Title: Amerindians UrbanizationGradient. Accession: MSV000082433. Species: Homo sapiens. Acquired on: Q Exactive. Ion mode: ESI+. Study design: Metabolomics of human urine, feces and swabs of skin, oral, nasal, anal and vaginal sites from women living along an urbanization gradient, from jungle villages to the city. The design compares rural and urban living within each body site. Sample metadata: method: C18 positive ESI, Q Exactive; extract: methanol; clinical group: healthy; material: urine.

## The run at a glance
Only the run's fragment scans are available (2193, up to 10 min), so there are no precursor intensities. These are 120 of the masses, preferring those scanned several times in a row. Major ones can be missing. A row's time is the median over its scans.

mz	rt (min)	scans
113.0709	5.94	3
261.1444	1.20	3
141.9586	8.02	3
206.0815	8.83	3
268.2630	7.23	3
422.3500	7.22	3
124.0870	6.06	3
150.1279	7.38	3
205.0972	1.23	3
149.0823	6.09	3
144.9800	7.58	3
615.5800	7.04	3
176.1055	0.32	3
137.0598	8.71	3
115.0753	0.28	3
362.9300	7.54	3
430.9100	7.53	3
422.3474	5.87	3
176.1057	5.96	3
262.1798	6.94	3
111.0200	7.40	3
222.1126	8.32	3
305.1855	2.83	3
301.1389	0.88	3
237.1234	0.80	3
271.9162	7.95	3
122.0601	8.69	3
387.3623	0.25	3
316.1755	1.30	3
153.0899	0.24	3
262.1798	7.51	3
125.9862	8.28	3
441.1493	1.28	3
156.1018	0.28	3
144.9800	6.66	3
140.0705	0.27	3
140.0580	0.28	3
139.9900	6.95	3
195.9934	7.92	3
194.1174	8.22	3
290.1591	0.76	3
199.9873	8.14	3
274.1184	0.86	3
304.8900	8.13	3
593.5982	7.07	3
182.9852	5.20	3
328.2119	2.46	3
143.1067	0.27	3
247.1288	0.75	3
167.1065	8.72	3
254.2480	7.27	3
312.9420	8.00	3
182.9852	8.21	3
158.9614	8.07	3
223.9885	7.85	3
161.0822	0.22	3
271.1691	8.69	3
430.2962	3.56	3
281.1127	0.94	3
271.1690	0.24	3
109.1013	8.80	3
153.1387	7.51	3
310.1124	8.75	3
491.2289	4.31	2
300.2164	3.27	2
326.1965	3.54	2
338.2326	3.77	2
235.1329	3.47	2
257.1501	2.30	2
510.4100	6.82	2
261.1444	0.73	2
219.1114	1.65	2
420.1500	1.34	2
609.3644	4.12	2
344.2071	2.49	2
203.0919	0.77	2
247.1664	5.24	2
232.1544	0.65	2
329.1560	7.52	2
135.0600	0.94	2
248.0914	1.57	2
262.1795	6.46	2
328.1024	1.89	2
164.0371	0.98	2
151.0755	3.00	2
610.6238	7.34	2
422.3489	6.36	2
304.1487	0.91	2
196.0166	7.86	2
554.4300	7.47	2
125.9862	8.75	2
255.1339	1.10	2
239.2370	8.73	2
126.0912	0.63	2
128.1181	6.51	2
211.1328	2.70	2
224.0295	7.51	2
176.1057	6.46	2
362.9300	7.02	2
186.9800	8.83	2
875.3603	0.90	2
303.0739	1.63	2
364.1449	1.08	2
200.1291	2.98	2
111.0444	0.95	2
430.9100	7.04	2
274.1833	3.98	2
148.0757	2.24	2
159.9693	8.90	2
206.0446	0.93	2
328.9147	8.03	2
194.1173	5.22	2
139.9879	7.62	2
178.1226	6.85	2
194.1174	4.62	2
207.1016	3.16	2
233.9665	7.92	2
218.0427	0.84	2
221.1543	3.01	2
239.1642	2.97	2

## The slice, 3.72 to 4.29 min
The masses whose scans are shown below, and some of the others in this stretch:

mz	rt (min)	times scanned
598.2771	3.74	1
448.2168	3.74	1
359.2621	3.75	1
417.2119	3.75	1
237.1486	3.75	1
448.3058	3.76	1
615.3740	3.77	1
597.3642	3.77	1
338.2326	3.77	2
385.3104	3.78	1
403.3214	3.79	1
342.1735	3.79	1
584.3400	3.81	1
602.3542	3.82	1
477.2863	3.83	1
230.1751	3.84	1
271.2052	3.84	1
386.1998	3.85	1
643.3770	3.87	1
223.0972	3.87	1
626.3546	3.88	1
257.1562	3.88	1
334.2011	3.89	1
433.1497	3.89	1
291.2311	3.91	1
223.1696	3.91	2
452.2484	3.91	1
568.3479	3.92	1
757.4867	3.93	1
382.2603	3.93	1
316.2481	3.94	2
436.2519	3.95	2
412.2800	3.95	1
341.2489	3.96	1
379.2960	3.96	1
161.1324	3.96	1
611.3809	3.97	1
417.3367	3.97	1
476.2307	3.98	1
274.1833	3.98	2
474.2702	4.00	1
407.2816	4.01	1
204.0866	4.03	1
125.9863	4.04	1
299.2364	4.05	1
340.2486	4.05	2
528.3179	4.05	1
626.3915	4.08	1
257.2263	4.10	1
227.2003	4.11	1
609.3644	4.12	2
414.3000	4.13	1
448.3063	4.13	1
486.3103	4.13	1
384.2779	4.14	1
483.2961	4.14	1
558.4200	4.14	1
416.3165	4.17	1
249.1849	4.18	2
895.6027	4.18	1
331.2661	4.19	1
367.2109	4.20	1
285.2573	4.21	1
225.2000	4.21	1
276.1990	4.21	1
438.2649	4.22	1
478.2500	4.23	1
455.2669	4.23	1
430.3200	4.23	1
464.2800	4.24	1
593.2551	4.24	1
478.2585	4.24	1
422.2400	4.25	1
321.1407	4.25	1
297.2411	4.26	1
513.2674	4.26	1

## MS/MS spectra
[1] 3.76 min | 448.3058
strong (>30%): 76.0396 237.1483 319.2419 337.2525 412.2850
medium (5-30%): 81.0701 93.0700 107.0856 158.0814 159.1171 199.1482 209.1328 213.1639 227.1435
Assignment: The ion is C26H42NO5+. Likely class: Steroids and steroid derivatives.
Peaks:
  76.0396 C2H6NO2+
  81.0701 C6H9+
  93.0700 C7H9+
  107.0856 C8H11+
  158.0814 C7H12NO3+
  159.1171 C12H15+
  199.1482 C15H19+
  209.1328 C16H17+
  213.1639 C16H21+
  227.1435 C16H19O+
  237.1483 C14H21O3+
  319.2419 C24H31+
  337.2525 C24H33O+
  412.2850 C26H38NO3+ (2 H2O lost)

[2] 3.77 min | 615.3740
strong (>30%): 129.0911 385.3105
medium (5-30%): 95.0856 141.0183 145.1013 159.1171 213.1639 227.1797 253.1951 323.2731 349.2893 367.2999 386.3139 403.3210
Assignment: Likely formula C32H54O11 ([M+H]+, ion C32H55O11+).
Peaks:
  95.0856 C7H11+
  129.0911 C7H13O2+
  141.0183 C6H5O4+
  145.1013 C11H13+
  159.1171 C12H15+
  213.1639 C16H21+
  227.1797 C17H23+
  253.1951 C19H25+
  323.2731 C24H35+
  385.3105 C26H41O2+
  403.3210 C26H43O3+

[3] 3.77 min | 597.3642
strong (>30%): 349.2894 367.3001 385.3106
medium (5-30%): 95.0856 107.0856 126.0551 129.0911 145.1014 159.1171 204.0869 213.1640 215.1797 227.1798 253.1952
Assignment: Elutes with scan 2, and the two masses fit one molecule, C32H54O11, as [M+H]+ there and [M+H-H2O]+ here. That would make the ion C32H53O10+.
Peaks:
  95.0856 C7H11+
  107.0856 C8H11+
  129.0911 C7H13O2+
  145.1014 C11H13+
  159.1171 C12H15+
  213.1640 C16H21+
  215.1797 C16H23+
  227.1798 C17H23+
  253.1952 C19H25+
  367.3001 C26H39O+
  385.3106 C26H41O2+

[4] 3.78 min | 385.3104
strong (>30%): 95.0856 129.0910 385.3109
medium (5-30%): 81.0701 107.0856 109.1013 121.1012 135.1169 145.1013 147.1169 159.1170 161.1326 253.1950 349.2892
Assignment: The ion is C26H41O2+. Likely class: Steroids and steroid derivatives. May be an in-source fragment.
Peaks:
  81.0701 C6H9+
  95.0856 C7H11+
  107.0856 C8H11+
  109.1013 C8H13+
  121.1012 C9H13+
  129.0910 C7H13O2+
  135.1169 C10H15+
  145.1013 C11H13+
  147.1169 C11H15+
  159.1170 C12H15+
  161.1326 C12H17+
  253.1950 C19H25+
  349.2892 C26H37+ (2 H2O lost)
  385.3109 C26H41O2+ (precursor)

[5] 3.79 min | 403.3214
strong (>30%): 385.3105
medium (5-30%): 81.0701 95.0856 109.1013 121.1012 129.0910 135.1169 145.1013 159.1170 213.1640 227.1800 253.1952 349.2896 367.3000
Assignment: The ion is C26H43O3+. Likely class: Steroids and steroid derivatives.
Peaks:
  81.0701 C6H9+
  95.0856 C7H11+
  109.1013 C8H13+
  121.1012 C9H13+
  129.0910 C7H13O2+
  135.1169 C10H15+
  145.1013 C11H13+
  159.1170 C12H15+
  213.1640 C16H21+
  227.1800 C17H23+
  349.2896 C26H37+ (3 H2O lost)
  367.3000 C26H39O+ (2 H2O lost)
  385.3105 C26H41O2+ (H2O lost)

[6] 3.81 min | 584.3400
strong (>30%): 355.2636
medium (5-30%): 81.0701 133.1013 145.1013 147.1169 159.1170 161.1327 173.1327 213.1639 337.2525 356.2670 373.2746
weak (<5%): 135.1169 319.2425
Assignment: Likely formula C30H46O10 ([M+NH4]+, ion C30H50NO10+). Likely class: Steroids and steroid derivatives.
Peaks:
  81.0701 C6H9+
  133.1013 C10H13+
  135.1169 C10H15+
  145.1013 C11H13+
  147.1169 C11H15+
  159.1170 C12H15+
  161.1327 C12H17+
  173.1327 C13H17+
  213.1639 C16H21+
  319.2425 C24H31+
  355.2636 C24H35O2+
  373.2746 C24H37O3+

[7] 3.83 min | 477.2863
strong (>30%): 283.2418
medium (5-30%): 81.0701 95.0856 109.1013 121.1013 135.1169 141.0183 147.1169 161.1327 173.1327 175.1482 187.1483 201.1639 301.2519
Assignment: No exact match. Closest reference: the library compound, CC(C(=O)Oc1coc(CO)cc1=O)C1CCC2C3CCC4CC(O)CCC4(C)C3CC(O)C12C ([M+H]+ 489.2847), shifted by -12.0000 (-C). So [M+H]+ of C27H40O7. Treat the relationship as a lead only.
Peaks:
  81.0701 C6H9+
  95.0856 C7H11+
  109.1013 C8H13+
  121.1013 C9H13+
  135.1169 C10H15+
  147.1169 C11H15+
  161.1327 C12H17+
  173.1327 C13H17+
  175.1482 C13H19+
  187.1483 C14H19+
  201.1639 C15H21+
  283.2418 C21H31+
  301.2519 C21H33O+

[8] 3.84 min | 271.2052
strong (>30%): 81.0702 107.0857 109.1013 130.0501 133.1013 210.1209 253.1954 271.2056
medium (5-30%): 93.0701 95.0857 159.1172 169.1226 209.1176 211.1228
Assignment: The ion is C19H27O+. Likely class: Steroids and steroid derivatives.
Peaks:
  81.0702 C6H9+
  93.0701 C7H9+
  95.0857 C7H11+
  107.0857 C8H11+
  109.1013 C8H13+
  133.1013 C10H13+
  159.1172 C12H15+
  253.1954 C19H25+ (H2O lost)
  271.2056 C19H27O+ (precursor)

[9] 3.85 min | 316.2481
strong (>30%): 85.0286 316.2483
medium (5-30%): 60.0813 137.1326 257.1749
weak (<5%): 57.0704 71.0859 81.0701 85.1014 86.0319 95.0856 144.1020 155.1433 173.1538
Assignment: C17H33NO4, seen as [M+H]+: CAR 10:0.
Peaks:
  57.0704 C4H9+
  60.0813 C3H10N+
  71.0859 C5H11+
  81.0701 C6H9+
  85.0286 C4H5O2+
  85.1014 C6H13+
  95.0856 C7H11+
  144.1020 C7H14NO2+
  155.1433 C10H19O+
  257.1749 C14H25O4+ (C3H9N lost)
  316.2483 C17H34NO4+ (precursor)

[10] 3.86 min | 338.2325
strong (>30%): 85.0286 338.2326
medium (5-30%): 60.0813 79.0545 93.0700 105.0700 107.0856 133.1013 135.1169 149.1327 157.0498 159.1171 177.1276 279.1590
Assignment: acylcarnitine; CAR 12:3; C19H31NO4; [M+H]+. Double-bond position and branching are not determined.
Peaks:
  60.0813 C3H10N+
  79.0545 C6H7+
  85.0286 C4H5O2+
  93.0700 C7H9+
  105.0700 C8H9+
  107.0856 C8H11+
  133.1013 C10H13+
  135.1169 C10H15+
  149.1327 C11H17+
  157.0498 C7H9O4+
  159.1171 C12H15+
  177.1276 C12H17O+
  279.1590 C16H23O4+ (C3H9N lost)
  338.2326 C19H32NO4+ (precursor)

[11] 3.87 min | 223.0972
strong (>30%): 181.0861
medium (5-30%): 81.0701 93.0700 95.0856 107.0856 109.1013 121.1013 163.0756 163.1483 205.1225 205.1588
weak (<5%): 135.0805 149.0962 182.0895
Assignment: The ion is C12H15O4+. May be an in-source fragment.
Peaks:
  81.0701 C6H9+
  93.0700 C7H9+
  95.0856 C7H11+
  107.0856 C8H11+
  109.1013 C8H13+
  121.1013 C9H13+
  135.0805 C9H11O+ (C3H4O3 lost)
  149.0962 C10H13O+ (C2H2O3 lost)
  163.0756 C10H11O2+ (C2H4O2 lost)
  181.0861 C10H13O3+ (C2H2O lost)

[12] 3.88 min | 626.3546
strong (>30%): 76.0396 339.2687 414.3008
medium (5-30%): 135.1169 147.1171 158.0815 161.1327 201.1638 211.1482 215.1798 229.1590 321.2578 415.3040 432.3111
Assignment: Likely formula C32H51NO11 ([M+H]+, ion C32H52NO11+). Likely class: Steroids and steroid derivatives.
Peaks:
  76.0396 C2H6NO2+
  135.1169 C10H15+
  147.1171 C11H15+
  158.0815 C7H12NO3+
  161.1327 C12H17+
  201.1638 C15H21+
  211.1482 C16H19+
  215.1798 C16H23+
  229.1590 C16H21O+
  321.2578 C24H33+
  339.2687 C24H35O+
  414.3008 C26H40NO3+
  432.3111 C26H42NO4+
Structure candidates for C32H51NO11 [M+H]+, most likely first:
  Glycochenodeoxycholic acid 3-glucuronide, CC(CCC(=O)NCC(=O)O)C1CCC2C3C(O)CC4CC(OC5OC(C(=O)O)C(O)C(O)C5O)CCC4(C)C3CCC12C 17%
  CC(CCC(=O)NCC(=O)O)C1CCC2C3CCC4CC(OC5OC(C(=O)O)C(O)C(O)C5O)CCC4(C)C3CC(O)C12C (in silico) 12%
  not listed 71%

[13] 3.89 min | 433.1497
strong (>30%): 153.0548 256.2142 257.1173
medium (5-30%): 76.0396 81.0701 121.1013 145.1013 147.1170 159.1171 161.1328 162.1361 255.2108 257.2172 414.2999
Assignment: Ion formula probably C22H25O9+.
Peaks:
  81.0701 C6H9+
  121.1013 C9H13+
  145.1013 C11H13+
  147.1170 C11H15+
  153.0548 C8H9O3+
  159.1171 C12H15+
  161.1328 C12H17+
  257.1173 C16H17O3+

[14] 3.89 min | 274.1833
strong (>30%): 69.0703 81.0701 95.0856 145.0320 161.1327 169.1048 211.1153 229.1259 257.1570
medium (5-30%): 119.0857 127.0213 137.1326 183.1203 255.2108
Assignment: The ion is C14H28NO2S+.
Peaks:
  69.0703 C5H9+
  81.0701 C6H9+
  95.0856 C7H11+
  119.0857 C9H11+
  127.0213 C6H7OS+
  137.1326 C10H17+
  145.0320 C6H9O2S+
  161.1327 C12H17+
  169.1048 C10H17S+
  183.1203 C11H19S+ (C3H9NO2 lost)
  211.1153 C12H19OS+
  229.1259 C12H21O2S+ (C2H7N lost)
  257.1570 C14H25O2S+ (NH3 lost)

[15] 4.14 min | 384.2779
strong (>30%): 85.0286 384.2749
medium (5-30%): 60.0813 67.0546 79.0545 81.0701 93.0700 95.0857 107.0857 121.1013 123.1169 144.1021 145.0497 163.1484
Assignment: Small ions: 163.1484 C12H19+, 144.1021 C7H14NO2+, 123.1169 C9H15+, 121.1013 C9H13+, 107.0857 C8H11+, 95.0857 C7H11+, 93.0700 C7H9+, 85.0286 C4H5O2+, 81.0701 C6H9+, 79.0545 C6H7+, 67.0546 C5H7+, 60.0813 C3H10N+. Commonly read as 85.0286 (the acylcarnitine marker), though other structures fit. No confident formula. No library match.

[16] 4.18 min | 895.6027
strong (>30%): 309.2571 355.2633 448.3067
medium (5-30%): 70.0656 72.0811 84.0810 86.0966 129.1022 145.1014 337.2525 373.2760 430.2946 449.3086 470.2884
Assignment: Ion formula probably C52H83N2O10+.
Peaks:
  70.0656 C4H8N+
  72.0811 C4H10N+
  84.0810 C5H10N+
  86.0966 C5H12N+
  129.1022 C6H13N2O+
  145.1014 C11H13+
  309.2571 C23H33+
  337.2525 C24H33O+
  355.2633 C24H35O2+
  430.2946 C26H40NO4+
  448.3067 C26H42NO5+

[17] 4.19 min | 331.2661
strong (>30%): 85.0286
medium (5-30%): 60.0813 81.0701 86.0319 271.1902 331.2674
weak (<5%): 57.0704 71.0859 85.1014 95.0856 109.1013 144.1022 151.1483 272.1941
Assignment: Ion formula probably C18H36NO4+. The selected precursor is its M+1 isotope peak.

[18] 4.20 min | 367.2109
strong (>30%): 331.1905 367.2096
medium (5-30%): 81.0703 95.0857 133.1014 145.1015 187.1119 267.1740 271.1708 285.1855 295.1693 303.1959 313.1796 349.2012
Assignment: The ion is C20H31O6+. A better scan would help confirm this.
Peaks:
  81.0703 C6H9+
  95.0857 C7H11+
  133.1014 C10H13+
  145.1015 C11H13+
  187.1119 C13H15O+
  267.1740 C19H23O+
  271.1708 C18H23O2+
  285.1855 C19H25O2+
  295.1693 C20H23O2+
  303.1959 C19H27O3+ (CH2O2 + H2O lost)
  313.1796 C20H25O3+ (3 H2O lost)
  331.1905 C20H27O4+ (2 H2O lost)
  349.2012 C20H29O5+ (H2O lost)
  367.2096 C20H31O6+ (precursor)

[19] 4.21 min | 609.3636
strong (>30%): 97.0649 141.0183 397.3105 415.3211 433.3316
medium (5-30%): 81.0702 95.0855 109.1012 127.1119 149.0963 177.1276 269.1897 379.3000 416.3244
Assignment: Likely formula C33H52O10 ([M+H]+, ion C33H53O10+).
Peaks:
  81.0702 C6H9+
  95.0855 C7H11+
  97.0649 C6H9O+
  109.1012 C8H13+
  127.1119 C8H15O+
  141.0183 C6H5O4+
  149.0963 C10H13O+
  177.1276 C12H17O+
  269.1897 C19H25O+
  379.3000 C27H39O+
  397.3105 C27H41O2+
  415.3211 C27H43O3+
  433.3316 C27H45O4+

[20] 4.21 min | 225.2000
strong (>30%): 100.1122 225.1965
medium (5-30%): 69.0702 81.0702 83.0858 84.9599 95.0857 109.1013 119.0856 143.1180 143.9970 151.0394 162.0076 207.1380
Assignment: No confident formula. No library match.

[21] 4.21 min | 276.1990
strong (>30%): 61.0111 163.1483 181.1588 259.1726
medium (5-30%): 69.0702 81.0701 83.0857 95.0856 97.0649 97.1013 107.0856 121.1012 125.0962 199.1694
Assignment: Losses from the precursor: NH3 to 259.1726. Formula candidates: C14H30NO2S+, score 0.89. The first would be C14H29NO2S as [M+H]+. Assuming C14H30NO2S+: assigned ions: 259.1726 C14H27O2S+, 199.1694 C12H23O2+, 181.1588 C12H21O+, 163.1483 C12H19+, 125.0962 C8H13O+, 121.1012 C9H13+, 107.0856 C8H11+, 97.1013 C7H13+, 97.0649 C6H9O+, 95.0856 C7H11+, 83.0857 C6H11+, 81.0701 C6H9+, 69.0702 C5H9+, 61.0111 C2H5S+. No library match.

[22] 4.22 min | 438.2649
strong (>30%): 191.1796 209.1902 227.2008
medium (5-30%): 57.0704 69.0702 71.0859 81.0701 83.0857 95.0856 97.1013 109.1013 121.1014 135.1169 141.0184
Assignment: Formula candidates: C27H36NO4+, score 0.53. Assuming C27H36NO4+: assigned product ions: 227.2008 C14H27O2+, 209.1902 C14H25O+, 191.1796 C14H23+, 141.0184 C6H5O4+, 135.1169 C10H15+, 121.1014 C9H13+, 109.1013 C8H13+, 97.1013 C7H13+, 95.0856 C7H11+, 83.0857 C6H11+, 81.0701 C6H9+, 71.0859 C5H11+, 69.0702 C5H9+, 57.0704 C4H9+. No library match.

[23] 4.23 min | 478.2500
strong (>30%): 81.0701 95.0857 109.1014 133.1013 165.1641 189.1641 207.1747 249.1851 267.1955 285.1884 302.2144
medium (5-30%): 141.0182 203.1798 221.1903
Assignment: Small ions: 165.1641 C12H21+, 133.1013 C10H13+, 109.1014 C8H13+, 95.0857 C7H11+, 81.0701 C6H9+. No confident formula. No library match.

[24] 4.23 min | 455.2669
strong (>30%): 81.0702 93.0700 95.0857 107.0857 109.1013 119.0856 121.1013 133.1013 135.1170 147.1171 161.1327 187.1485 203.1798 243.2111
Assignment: Ion formula probably C24H39O8+. A better scan would help confirm this.
Peaks:
  81.0702 C6H9+
  93.0700 C7H9+
  95.0857 C7H11+
  107.0857 C8H11+
  109.1013 C8H13+
  119.0856 C9H11+
  121.1013 C9H13+
  133.1013 C10H13+
  135.1170 C10H15+
  147.1171 C11H15+
  161.1327 C12H17+
  187.1485 C14H19+
  203.1798 C15H23+
  243.2111 C18H27+

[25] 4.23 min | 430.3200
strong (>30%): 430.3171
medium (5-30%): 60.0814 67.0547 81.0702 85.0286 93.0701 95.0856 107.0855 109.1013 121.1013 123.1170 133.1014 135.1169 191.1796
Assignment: Small ions: 135.1169 C10H15+, 133.1014 C10H13+, 123.1170 C9H15+, 121.1013 C9H13+, 109.1013 C8H13+, 107.0855 C8H11+, 95.0856 C7H11+, 93.0701 C7H9+, 85.0286 C4H5O2+, 81.0702 C6H9+, 67.0547 C5H7+, 60.0814 C3H10N+. Commonly read as 85.0286 (the acylcarnitine marker), though other structures fit. No confident formula. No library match.

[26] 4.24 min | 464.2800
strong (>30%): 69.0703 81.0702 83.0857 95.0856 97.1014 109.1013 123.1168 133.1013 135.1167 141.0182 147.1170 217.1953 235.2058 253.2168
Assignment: Formula candidates: C29H38NO4+, score 0.80. The first would be C29H37NO4 as [M+H]+. Assuming C29H38NO4+: assigned product ions: 253.2168 C16H29O2+, 235.2058 C16H27O+, 217.1953 C16H25+, 147.1170 C11H15+, 141.0182 C6H5O4+, 135.1167 C10H15+, 133.1013 C10H13+, 123.1168 C9H15+, 109.1013 C8H13+, 97.1014 C7H13+, 95.0856 C7H11+, 83.0857 C6H11+, 81.0702 C6H9+, 69.0703 C5H9+. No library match.

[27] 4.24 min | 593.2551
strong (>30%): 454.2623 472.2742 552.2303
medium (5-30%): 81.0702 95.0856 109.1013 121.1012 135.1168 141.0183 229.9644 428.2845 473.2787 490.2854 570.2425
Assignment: Formula candidates: C30H42KN4O4S+, score 0.50. The first would be C30H42N4O4S as [M+K]+. Assuming C30H42KN4O4S+: assigned ions: 552.2303 C28H39KN3O4S+, 490.2854 C28H41KN3O2+, 472.2742 C28H39KN3O+, 454.2623 C28H37KN3+, 229.9644 C4H5KN3O4S+, 135.1168 C10H15+, 121.1012 C9H13+, 109.1013 C8H13+, 95.0856 C7H11+, 81.0702 C6H9+. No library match.

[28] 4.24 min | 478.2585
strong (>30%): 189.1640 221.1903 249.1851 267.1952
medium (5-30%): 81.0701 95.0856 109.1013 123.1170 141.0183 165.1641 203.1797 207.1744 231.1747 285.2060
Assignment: Formula candidates: C29H36NO5+, score 0.83. Assuming C29H36NO5+: peaks explained: 285.2060 C16H29O4+, 267.1952 C16H27O3+, 249.1851 C16H25O2+, 231.1747 C16H23O+, 221.1903 C15H25O+, 207.1744 C14H23O+, 203.1797 C15H23+, 189.1640 C14H21+, 165.1641 C12H21+, 141.0183 C6H5O4+, 123.1170 C9H15+, 109.1013 C8H13+, 95.0856 C7H11+, 81.0701 C6H9+. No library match.

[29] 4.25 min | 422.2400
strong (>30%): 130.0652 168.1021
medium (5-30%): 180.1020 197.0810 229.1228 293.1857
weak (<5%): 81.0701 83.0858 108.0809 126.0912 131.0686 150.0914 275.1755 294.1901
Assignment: Small ions: 130.0652 C9H8N+. Commonly read as 130.0652 (indole methylene), though other structures fit. No confident formula. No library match.

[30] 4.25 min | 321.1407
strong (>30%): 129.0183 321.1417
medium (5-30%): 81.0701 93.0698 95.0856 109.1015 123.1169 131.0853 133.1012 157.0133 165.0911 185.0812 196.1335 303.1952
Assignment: Small ions: 133.1012 C10H13+, 131.0853 C10H11+, 123.1169 C9H15+, 109.1015 C8H13+, 95.0856 C7H11+, 93.0698 C7H9+, 81.0701 C6H9+. No confident formula. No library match.

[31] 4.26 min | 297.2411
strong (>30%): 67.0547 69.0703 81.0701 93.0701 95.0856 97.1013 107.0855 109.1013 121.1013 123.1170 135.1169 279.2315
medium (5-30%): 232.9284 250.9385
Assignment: Tentatively the lipid FA 18:1;O2 (C18H34O4, [M+H-H2O]+).
Peaks:
  67.0547 C5H7+
  69.0703 C5H9+
  81.0701 C6H9+
  93.0701 C7H9+
  95.0856 C7H11+
  97.1013 C7H13+
  107.0855 C8H11+
  109.1013 C8H13+
  121.1013 C9H13+
  123.1170 C9H15+
  135.1169 C10H15+
  279.2315 C18H31O2+ (H2O lost)

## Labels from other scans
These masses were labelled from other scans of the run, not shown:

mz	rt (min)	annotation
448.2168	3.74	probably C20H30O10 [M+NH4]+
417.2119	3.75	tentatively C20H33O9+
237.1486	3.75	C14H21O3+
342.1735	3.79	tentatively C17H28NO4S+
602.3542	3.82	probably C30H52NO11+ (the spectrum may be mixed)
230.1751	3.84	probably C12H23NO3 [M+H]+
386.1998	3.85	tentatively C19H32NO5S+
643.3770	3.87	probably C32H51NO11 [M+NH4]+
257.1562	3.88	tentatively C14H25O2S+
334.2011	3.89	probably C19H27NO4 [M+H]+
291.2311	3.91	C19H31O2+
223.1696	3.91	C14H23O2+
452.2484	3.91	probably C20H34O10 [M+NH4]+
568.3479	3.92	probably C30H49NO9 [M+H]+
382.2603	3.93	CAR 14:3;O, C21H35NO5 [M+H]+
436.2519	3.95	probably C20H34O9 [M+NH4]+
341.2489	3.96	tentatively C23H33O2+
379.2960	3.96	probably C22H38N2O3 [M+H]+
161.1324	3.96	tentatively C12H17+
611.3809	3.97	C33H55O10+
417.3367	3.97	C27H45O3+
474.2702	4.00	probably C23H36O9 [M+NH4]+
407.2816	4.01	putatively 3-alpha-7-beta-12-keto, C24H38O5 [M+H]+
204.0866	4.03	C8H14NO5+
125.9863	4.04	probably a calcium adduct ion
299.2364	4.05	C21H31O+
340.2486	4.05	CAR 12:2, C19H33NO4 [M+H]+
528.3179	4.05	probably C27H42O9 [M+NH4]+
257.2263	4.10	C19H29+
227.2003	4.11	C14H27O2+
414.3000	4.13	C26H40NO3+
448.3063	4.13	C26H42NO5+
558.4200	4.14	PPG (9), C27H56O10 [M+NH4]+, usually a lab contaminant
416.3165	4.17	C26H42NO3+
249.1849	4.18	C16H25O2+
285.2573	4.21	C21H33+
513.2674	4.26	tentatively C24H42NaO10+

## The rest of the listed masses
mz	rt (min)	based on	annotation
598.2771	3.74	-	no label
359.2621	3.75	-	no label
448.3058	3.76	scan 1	C26H42NO5+
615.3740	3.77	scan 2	probably C32H54O11 [M+H]+
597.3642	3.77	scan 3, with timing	probably [M+H-H2O]+ of the molecule that gives 615.3740 (C32H54O11)
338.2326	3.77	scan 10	CAR 12:3, C19H31NO4 [M+H]+
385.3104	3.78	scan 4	C26H41O2+
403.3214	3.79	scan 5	C26H43O3+
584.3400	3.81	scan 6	probably C30H46O10 [M+NH4]+
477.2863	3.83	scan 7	probably C27H40O7 [M+H]+
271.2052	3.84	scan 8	C19H27O+
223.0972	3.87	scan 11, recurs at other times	C12H15O4+ (perhaps background, or a peak's tail)
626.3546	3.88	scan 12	probably C32H51NO11 [M+H]+
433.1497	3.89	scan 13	tentatively C22H25O9+
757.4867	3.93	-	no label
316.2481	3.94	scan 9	putatively CAR 10:0, C17H33NO4 [M+H]+
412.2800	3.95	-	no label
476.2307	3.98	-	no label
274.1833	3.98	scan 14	C14H28NO2S+
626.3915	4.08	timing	probably [M+NH4]+ of the molecule that gives 609.3644 (C33H52O10)
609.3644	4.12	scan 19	probably C33H52O10 [M+H]+
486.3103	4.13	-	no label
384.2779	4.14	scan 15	no label
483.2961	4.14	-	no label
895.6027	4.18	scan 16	tentatively C52H83N2O10+
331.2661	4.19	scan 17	perhaps an isotope peak of C18H36NO4+
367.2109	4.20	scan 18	probably C20H31O6+
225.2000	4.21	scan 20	no label
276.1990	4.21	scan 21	no label
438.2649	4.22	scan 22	no label
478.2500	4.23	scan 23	no label
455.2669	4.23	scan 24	tentatively C24H39O8+
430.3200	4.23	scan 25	no label
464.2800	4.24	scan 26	no label
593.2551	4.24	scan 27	no label
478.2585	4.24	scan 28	no label
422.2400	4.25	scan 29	no label
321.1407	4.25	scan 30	no label
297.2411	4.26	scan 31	tentatively FA 18:1;O2, C18H34O4 [M+H-H2O]+

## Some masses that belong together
- At 3.77 min, 2 masses probably come from one molecule, C32H54O11: 615.3740 [M+H]+ and 597.3642 [M+H-H2O]+.
- At 4.12 min, 2 masses probably come from one molecule, C33H52O10: 609.3644 [M+H]+ and 626.3915 [M+NH4]+.